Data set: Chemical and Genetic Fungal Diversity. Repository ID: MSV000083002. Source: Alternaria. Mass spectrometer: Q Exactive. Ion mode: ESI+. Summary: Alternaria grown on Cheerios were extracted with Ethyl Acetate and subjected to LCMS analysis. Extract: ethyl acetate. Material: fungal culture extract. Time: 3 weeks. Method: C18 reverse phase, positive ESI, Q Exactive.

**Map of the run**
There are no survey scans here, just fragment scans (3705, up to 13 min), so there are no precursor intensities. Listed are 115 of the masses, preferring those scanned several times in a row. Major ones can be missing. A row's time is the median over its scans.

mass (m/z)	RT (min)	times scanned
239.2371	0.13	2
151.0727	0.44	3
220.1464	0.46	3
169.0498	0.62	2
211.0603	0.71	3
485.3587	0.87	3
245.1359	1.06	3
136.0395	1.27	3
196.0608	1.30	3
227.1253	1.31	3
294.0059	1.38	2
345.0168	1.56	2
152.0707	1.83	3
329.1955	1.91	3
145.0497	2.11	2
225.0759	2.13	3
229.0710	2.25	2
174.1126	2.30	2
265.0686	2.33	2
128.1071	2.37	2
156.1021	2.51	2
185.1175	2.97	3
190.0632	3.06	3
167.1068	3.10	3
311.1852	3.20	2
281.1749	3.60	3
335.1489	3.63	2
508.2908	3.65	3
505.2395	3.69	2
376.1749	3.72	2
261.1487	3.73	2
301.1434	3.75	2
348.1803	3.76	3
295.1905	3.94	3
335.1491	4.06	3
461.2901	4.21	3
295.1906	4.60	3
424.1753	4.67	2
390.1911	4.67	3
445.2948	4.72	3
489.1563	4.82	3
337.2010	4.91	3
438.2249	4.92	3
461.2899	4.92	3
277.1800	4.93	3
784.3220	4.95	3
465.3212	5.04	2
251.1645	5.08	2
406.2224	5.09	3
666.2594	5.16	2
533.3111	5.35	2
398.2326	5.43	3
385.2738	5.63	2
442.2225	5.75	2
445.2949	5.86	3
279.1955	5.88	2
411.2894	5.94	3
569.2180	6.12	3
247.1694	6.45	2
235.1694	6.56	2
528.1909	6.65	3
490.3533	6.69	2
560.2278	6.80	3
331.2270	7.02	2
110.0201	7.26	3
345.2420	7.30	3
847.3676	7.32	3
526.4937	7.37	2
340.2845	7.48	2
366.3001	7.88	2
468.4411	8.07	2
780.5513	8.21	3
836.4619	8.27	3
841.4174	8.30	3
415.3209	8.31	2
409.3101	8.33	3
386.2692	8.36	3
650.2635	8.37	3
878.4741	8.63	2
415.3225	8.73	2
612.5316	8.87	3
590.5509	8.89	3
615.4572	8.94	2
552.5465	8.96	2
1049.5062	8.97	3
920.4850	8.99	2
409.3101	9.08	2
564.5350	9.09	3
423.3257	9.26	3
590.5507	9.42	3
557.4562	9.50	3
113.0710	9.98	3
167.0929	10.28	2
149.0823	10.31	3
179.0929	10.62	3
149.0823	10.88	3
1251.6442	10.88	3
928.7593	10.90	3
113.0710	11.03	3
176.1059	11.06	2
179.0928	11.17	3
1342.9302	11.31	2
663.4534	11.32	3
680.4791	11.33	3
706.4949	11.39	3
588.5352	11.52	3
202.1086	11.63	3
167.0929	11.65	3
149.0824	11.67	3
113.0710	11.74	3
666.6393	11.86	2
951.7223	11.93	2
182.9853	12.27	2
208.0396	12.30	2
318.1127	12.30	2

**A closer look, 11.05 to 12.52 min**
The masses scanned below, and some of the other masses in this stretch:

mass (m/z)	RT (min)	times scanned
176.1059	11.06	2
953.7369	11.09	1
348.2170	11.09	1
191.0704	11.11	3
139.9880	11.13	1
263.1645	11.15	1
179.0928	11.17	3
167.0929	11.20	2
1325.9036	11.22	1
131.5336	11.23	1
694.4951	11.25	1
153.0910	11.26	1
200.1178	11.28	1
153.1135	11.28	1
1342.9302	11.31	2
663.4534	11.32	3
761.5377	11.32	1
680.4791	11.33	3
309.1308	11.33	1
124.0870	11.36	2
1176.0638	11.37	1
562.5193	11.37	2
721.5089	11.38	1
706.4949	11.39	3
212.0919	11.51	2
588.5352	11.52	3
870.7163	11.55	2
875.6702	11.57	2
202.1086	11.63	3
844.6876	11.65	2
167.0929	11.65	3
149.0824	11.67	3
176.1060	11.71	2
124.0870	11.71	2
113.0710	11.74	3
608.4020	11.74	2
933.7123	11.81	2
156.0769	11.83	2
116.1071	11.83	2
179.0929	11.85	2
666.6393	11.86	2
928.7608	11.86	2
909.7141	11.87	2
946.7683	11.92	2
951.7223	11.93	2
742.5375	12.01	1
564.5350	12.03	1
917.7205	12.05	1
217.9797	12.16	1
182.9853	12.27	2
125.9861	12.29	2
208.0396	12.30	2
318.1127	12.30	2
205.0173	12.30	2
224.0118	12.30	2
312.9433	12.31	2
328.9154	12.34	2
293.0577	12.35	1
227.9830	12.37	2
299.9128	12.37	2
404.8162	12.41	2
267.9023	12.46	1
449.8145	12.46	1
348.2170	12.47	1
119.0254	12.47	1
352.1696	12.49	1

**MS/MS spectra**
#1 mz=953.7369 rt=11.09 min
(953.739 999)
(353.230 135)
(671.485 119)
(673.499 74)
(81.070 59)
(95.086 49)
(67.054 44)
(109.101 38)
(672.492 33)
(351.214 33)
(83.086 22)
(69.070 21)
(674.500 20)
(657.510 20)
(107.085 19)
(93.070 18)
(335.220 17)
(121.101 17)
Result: Ion formula probably C57H102NaO9+.
Peaks: 953.739: C57H102NaO9+ (precursor) | 671.485: C39H68NaO7+ | 657.510: C41H69O6+ | 353.230: C18H34NaO5+ | 351.214: C18H32NaO5+ | 335.220: C18H32NaO4+ | 121.101: C9H13+ | 109.101: C8H13+ | 107.085: C8H11+ | 95.086: C7H11+ | 93.070: C7H9+ | 83.086: C6H11+ | 81.070: C6H9+ | 69.070: C5H9+ | 67.054: C5H7+

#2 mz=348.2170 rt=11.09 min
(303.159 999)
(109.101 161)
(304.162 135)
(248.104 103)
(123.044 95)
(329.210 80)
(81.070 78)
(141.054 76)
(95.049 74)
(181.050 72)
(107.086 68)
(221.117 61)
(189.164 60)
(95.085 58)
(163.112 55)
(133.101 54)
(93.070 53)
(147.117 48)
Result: Ion formula probably C20H30NO4+. Estimated probability 0.59.
Peaks: 303.159: C18H23O4+ | 248.104: C14H16O4+• | 221.117: C13H17O3+ | 189.164: C14H21+ | 181.050: C9H9O4+ | 163.112: C11H15O+ | 147.117: C11H15+ | 141.054: C7H9O3+ | 133.101: C10H13+ | 123.044: C7H7O2+ | 109.101: C8H13+ | 107.086: C8H11+ | 95.085: C7H11+ | 95.049: C6H7O+ | 93.070: C7H9+ | 81.070: C6H9+

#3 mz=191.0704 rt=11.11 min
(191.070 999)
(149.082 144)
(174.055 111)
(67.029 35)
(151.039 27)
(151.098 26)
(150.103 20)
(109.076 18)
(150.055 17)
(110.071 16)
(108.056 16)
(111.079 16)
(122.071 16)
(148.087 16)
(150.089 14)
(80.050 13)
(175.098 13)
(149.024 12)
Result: Composition C11H11O3+; not identified further. Another ion of the same compound would help confirm this.

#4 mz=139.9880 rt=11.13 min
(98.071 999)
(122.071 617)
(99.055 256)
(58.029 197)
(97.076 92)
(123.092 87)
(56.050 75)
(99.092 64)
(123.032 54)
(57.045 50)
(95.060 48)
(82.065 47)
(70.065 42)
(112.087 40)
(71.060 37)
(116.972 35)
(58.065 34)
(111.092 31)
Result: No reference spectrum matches. No formula scored well.

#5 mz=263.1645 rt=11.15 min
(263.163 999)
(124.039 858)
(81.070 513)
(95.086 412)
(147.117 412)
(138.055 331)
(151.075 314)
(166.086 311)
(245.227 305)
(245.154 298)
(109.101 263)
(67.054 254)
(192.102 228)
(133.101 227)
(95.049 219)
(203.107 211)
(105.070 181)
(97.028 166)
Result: C16H23O3+; most likely C16H22O3 as [M+H]+. No structure assigned. Estimated probability 0.80.
Peaks: 263.163: C16H23O3+ (precursor) | 245.154: C16H21O2+ | 203.107: C13H15O2+ | 151.075: C9H11O2+ | 147.117: C11H15+ | 133.101: C10H13+ | 109.101: C8H13+ | 105.070: C8H9+ | 97.028: C5H5O2+ | 95.086: C7H11+ | 95.049: C6H7O+ | 81.070: C6H9+ | 67.054: C5H7+

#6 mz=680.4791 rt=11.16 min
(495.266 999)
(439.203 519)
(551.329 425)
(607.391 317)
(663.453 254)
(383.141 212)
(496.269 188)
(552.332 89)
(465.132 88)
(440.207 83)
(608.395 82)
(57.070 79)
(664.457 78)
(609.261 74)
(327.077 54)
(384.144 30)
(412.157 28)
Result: [M+NH4]+ of C42H63O4P, probably Tris(2,4-di-tert-butylphenyl)phosphate, CC(C)(C)c1ccc(OP(=O)(Oc2ccc(C(C)(C)C)cc2C(C)(C)C)Oc2ccc(C(C)(C)C)cc2C(C)(C)C)c(C(C)(C)C)c1. Estimated probability 0.86. Likely class: Organic phosphoric acids and derivatives.
Peaks: 663.453: C42H64O4P+ | 607.391: C38H56O4P+ | 551.329: C34H48O4P+ | 495.266: C30H40O4P+ | 439.203: C26H32O4P+ | 383.141: C22H24O4P+ | 327.077: C18H16O4P+ | 57.070: C4H9+ (piece *C(C)(C)C)
Possible structures for C42H63O4P [M+NH4]+ (probability): Tris(2,4-di-tert-butylphenyl)phosphate, CC(C)(C)c1ccc(OP(=O)(Oc2ccc(C(C)(C)C)cc2C(C)(C)C)Oc2ccc(C(C)(C)C)cc2C(C)(C)C)c(C(C)(C)C)c1 (0.86) | something else (0.14)

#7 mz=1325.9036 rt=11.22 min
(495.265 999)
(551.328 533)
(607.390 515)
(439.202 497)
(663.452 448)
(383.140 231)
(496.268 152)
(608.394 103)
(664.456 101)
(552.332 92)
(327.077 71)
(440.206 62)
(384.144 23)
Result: Ion formula probably C84H127O8P2+. Another ion of the same compound would help confirm this.

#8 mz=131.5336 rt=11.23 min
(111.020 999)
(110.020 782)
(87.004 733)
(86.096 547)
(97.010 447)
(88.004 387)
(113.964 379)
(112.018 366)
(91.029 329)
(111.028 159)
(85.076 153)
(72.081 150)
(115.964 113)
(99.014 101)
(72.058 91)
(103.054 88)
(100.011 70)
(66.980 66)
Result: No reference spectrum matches. No formula scored well.

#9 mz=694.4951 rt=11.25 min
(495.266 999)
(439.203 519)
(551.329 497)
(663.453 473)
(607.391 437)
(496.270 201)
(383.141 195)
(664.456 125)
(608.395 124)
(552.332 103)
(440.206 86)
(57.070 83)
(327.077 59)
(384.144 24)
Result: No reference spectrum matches. Tentative formulas, best first: C43H69NO4P+ 0.09. Neutral losses: CH5N to 663.453. By mass alone: 57.070 C4H9+.

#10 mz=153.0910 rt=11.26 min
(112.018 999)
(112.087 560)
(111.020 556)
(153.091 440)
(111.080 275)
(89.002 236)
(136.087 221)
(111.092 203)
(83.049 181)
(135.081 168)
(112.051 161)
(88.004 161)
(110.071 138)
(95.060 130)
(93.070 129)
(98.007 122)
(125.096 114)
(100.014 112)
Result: Ion formula probably C9H13O2+.

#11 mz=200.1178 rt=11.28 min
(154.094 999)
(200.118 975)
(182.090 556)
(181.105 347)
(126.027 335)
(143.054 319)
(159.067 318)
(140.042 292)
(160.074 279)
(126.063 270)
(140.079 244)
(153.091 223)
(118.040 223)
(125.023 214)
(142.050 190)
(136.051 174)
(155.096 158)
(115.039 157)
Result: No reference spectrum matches. No formula scored well. By mass alone: 118.040 C6H4N3+.

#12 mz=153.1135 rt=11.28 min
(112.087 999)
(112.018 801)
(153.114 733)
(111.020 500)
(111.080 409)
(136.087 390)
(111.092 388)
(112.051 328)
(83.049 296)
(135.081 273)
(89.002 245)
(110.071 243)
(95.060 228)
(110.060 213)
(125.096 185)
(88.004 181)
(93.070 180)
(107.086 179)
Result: Composition C7H13N4+; not identified further.

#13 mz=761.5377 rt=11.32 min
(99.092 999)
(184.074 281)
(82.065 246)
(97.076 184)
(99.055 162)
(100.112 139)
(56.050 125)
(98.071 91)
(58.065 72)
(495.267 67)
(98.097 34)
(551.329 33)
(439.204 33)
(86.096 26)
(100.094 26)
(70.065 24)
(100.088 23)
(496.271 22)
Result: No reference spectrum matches. No formula scored well. By mass alone: 100.112 C6H14N+, 99.092 C5H11N2+, 99.055 C4H7N2O+, 98.071 C4H8N3+, 97.076 C5H9N2+, 82.065 C5H8N+, 58.065 C3H8N+, 56.050 C3H6N+.

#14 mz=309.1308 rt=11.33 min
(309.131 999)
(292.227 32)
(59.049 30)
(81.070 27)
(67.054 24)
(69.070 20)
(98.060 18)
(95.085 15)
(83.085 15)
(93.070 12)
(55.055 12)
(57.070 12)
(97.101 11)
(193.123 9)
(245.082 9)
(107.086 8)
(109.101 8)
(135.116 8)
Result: C14H22NaO6+; most likely C14H22O6 as [M+Na]+. No structure assigned. Estimated probability 0.75.
Peaks: 309.131: C14H22NaO6+ (precursor) | 193.123: C12H17O2+ | 135.116: C10H15+ | 109.101: C8H13+ | 107.086: C8H11+ | 97.101: C7H13+ | 95.085: C7H11+ | 93.070: C7H9+ | 83.085: C6H11+ | 81.070: C6H9+ | 69.070: C5H9+ | 67.054: C5H7+ | 59.049: C3H7O+ | 57.070: C4H9+ | 55.055: C4H7+

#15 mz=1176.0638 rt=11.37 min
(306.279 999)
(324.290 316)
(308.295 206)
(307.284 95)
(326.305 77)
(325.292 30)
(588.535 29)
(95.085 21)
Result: Ion formula probably C76H139N2O6+. Estimated probability 0.66.
Peaks: 326.305: C20H40NO2+ | 324.290: C20H38NO2+ | 308.295: C20H38NO+ | 306.279: C20H36NO+
Possible structures for C38H69NO3 [2M+H]+ (probability): CCCCCC=CCC=CCCCCCCCC(=O)NCCOC(=O)CCCCCCCC=CCCCCCCCC (in silico) (0.18) | something else (0.82)

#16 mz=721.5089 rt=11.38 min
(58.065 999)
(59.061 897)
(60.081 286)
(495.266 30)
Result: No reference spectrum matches. No formula scored well. By mass alone: 60.081 C3H10N+, 59.061 C2H7N2+, 58.065 C3H8N+.

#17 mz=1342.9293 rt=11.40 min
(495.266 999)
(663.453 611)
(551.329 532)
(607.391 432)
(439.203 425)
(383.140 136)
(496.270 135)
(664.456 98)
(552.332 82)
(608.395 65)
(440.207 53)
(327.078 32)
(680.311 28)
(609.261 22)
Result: Ion formula probably C84H130NO8P2+. Another ion of the same compound would help confirm this.

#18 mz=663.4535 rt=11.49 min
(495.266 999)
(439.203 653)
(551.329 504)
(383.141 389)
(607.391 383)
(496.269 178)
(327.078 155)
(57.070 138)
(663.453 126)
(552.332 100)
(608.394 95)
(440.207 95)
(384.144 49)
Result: This mass peaks at the same time as that of scan 6, and together they fit one molecule, C42H63O4P, as [M+NH4]+ there and [M+H]+ here. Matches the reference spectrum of Tris(2,4-di-tert-butylphenyl)phosphate. Formula C42H63O4P, ion [M+H]+, structure CC(C)(C)c1ccc(OP(=O)(Oc2ccc(C(C)(C)C)cc2C(C)(C)C)Oc2ccc(C(C)(C)C)cc2C(C)(C)C)c(C(C)(C)C)c1. A positional isomer or stereoisomer could give the same spectrum. (Organic acids and derivatives > Organic phosphoric acids and derivatives).
Peaks: 663.453: C42H64O4P+ (precursor) | 607.391: C38H56O4P+ | 551.329: C34H48O4P+ | 495.266: C30H40O4P+ | 439.203: C26H32O4P+ | 383.141: C22H24O4P+ | 327.078: C18H16O4P+

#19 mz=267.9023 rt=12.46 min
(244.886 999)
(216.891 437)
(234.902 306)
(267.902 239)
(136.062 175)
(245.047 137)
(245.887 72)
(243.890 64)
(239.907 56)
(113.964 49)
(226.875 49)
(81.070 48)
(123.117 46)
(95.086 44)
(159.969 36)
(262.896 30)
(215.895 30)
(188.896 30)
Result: Likely inorganic or metal-containing ion. Estimated probability 0.80.

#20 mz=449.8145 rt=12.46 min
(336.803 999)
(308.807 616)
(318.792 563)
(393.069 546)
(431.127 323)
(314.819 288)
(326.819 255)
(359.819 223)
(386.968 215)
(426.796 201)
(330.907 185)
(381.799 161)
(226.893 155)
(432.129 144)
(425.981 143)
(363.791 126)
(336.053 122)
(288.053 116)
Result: Likely inorganic or metal-containing ion. Estimated probability 0.80.

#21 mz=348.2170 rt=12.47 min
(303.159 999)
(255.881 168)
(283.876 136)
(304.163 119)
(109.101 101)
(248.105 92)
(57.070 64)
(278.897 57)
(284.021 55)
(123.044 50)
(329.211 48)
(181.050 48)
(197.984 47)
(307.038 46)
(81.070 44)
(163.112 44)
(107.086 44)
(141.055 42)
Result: C20H30NO4+; most likely C20H26O4 as [M+NH4]+. No structure assigned. Estimated probability 0.81.
Peaks: 303.159: C18H23O4+ | 181.050: C9H9O4+ | 163.112: C11H15O+ | 141.055: C7H9O3+ | 123.044: C7H7O2+ | 109.101: C8H13+ | 107.086: C8H11+ | 81.070: C6H9+ | 57.070: C4H9+

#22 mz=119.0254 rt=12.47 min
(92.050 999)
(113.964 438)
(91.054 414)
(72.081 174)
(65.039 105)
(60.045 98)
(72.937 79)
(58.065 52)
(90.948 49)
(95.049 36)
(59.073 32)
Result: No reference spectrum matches. No formula scored well.

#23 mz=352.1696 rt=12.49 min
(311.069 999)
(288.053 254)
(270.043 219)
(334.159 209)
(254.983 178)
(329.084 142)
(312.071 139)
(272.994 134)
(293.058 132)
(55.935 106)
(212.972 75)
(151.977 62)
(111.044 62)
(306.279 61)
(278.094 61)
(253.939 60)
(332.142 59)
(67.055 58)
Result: Reads as iron adduct ion (FeC18H32O3+). Estimated probability 0.77.

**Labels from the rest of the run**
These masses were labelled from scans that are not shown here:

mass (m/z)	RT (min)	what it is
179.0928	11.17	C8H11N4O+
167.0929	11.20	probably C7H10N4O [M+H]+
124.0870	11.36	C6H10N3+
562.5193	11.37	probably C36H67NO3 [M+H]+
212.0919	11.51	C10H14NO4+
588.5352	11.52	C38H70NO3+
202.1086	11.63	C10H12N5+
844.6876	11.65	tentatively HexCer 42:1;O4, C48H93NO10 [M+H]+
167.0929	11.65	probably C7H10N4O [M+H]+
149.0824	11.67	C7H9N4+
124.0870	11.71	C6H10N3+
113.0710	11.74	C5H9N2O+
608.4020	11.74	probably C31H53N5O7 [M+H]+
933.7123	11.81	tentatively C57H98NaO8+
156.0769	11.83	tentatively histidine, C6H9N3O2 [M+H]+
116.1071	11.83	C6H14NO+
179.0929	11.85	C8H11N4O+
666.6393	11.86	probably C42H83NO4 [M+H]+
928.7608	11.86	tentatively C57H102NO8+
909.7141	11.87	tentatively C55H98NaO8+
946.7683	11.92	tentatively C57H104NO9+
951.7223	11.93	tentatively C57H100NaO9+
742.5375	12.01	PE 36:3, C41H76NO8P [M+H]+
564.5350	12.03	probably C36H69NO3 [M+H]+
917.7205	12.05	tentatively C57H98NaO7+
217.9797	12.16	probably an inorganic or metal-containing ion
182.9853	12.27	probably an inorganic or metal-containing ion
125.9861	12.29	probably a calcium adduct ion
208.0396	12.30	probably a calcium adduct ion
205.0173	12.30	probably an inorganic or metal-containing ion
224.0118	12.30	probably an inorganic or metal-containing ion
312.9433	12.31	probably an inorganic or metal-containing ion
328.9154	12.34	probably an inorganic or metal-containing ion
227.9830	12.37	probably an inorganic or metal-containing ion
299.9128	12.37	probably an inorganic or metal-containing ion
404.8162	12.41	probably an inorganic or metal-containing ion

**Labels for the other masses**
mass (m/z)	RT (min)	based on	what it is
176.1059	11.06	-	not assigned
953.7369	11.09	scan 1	tentatively C57H102NaO9+
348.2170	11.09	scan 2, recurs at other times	tentatively C20H30NO4+ (perhaps background, or a peak's tail)
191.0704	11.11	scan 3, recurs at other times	probably C11H11O3+ (perhaps background, or a peak's tail)
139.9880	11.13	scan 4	not assigned
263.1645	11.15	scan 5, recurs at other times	probably C16H22O3 [M+H]+ (perhaps background, or a peak's tail)
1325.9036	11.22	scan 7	tentatively C84H127O8P2+
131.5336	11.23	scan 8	not assigned
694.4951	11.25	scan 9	not assigned
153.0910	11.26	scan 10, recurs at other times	tentatively C9H13O2+ (perhaps background, or a peak's tail)
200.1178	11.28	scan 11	not assigned
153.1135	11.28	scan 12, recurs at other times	probably C7H13N4+ (perhaps background, or a peak's tail)
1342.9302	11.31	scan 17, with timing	probably [2M+NH4]+ of the molecule that gives 663.4534 (putatively Tris(2,4-di-tert-butylphenyl)phosphate), usually a lab contaminant
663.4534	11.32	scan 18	putatively Tris(2,4-di-tert-butylphenyl)phosphate, C42H63O4P [M+H]+, usually a lab contaminant
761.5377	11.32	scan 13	not assigned
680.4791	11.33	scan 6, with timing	probably [M+NH4]+ of the molecule that gives 663.4534 (putatively Tris(2,4-di-tert-butylphenyl)phosphate), usually a lab contaminant
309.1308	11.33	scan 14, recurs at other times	probably C14H22O6 [M+Na]+ (perhaps background, or a peak's tail)
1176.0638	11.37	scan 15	tentatively C76H139N2O6+
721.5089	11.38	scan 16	not assigned
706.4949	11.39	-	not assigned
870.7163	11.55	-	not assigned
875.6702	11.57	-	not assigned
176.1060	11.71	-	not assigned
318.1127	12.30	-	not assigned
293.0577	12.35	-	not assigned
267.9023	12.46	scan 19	probably an inorganic or metal-containing ion
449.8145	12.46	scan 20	probably an inorganic or metal-containing ion
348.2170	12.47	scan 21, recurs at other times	probably C20H26O4 [M+NH4]+ (perhaps background, or a peak's tail)
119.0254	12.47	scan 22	not assigned
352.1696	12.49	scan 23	probably an iron adduct ion

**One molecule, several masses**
- At 11.32 min, 3 masses probably come from one molecule, putatively Tris(2,4-di-tert-butylphenyl)phosphate (C42H63O4P), usually a lab contaminant: 663.4534 [M+H]+, 680.4791 [M+NH4]+ and 1342.9302 [2M+NH4]+.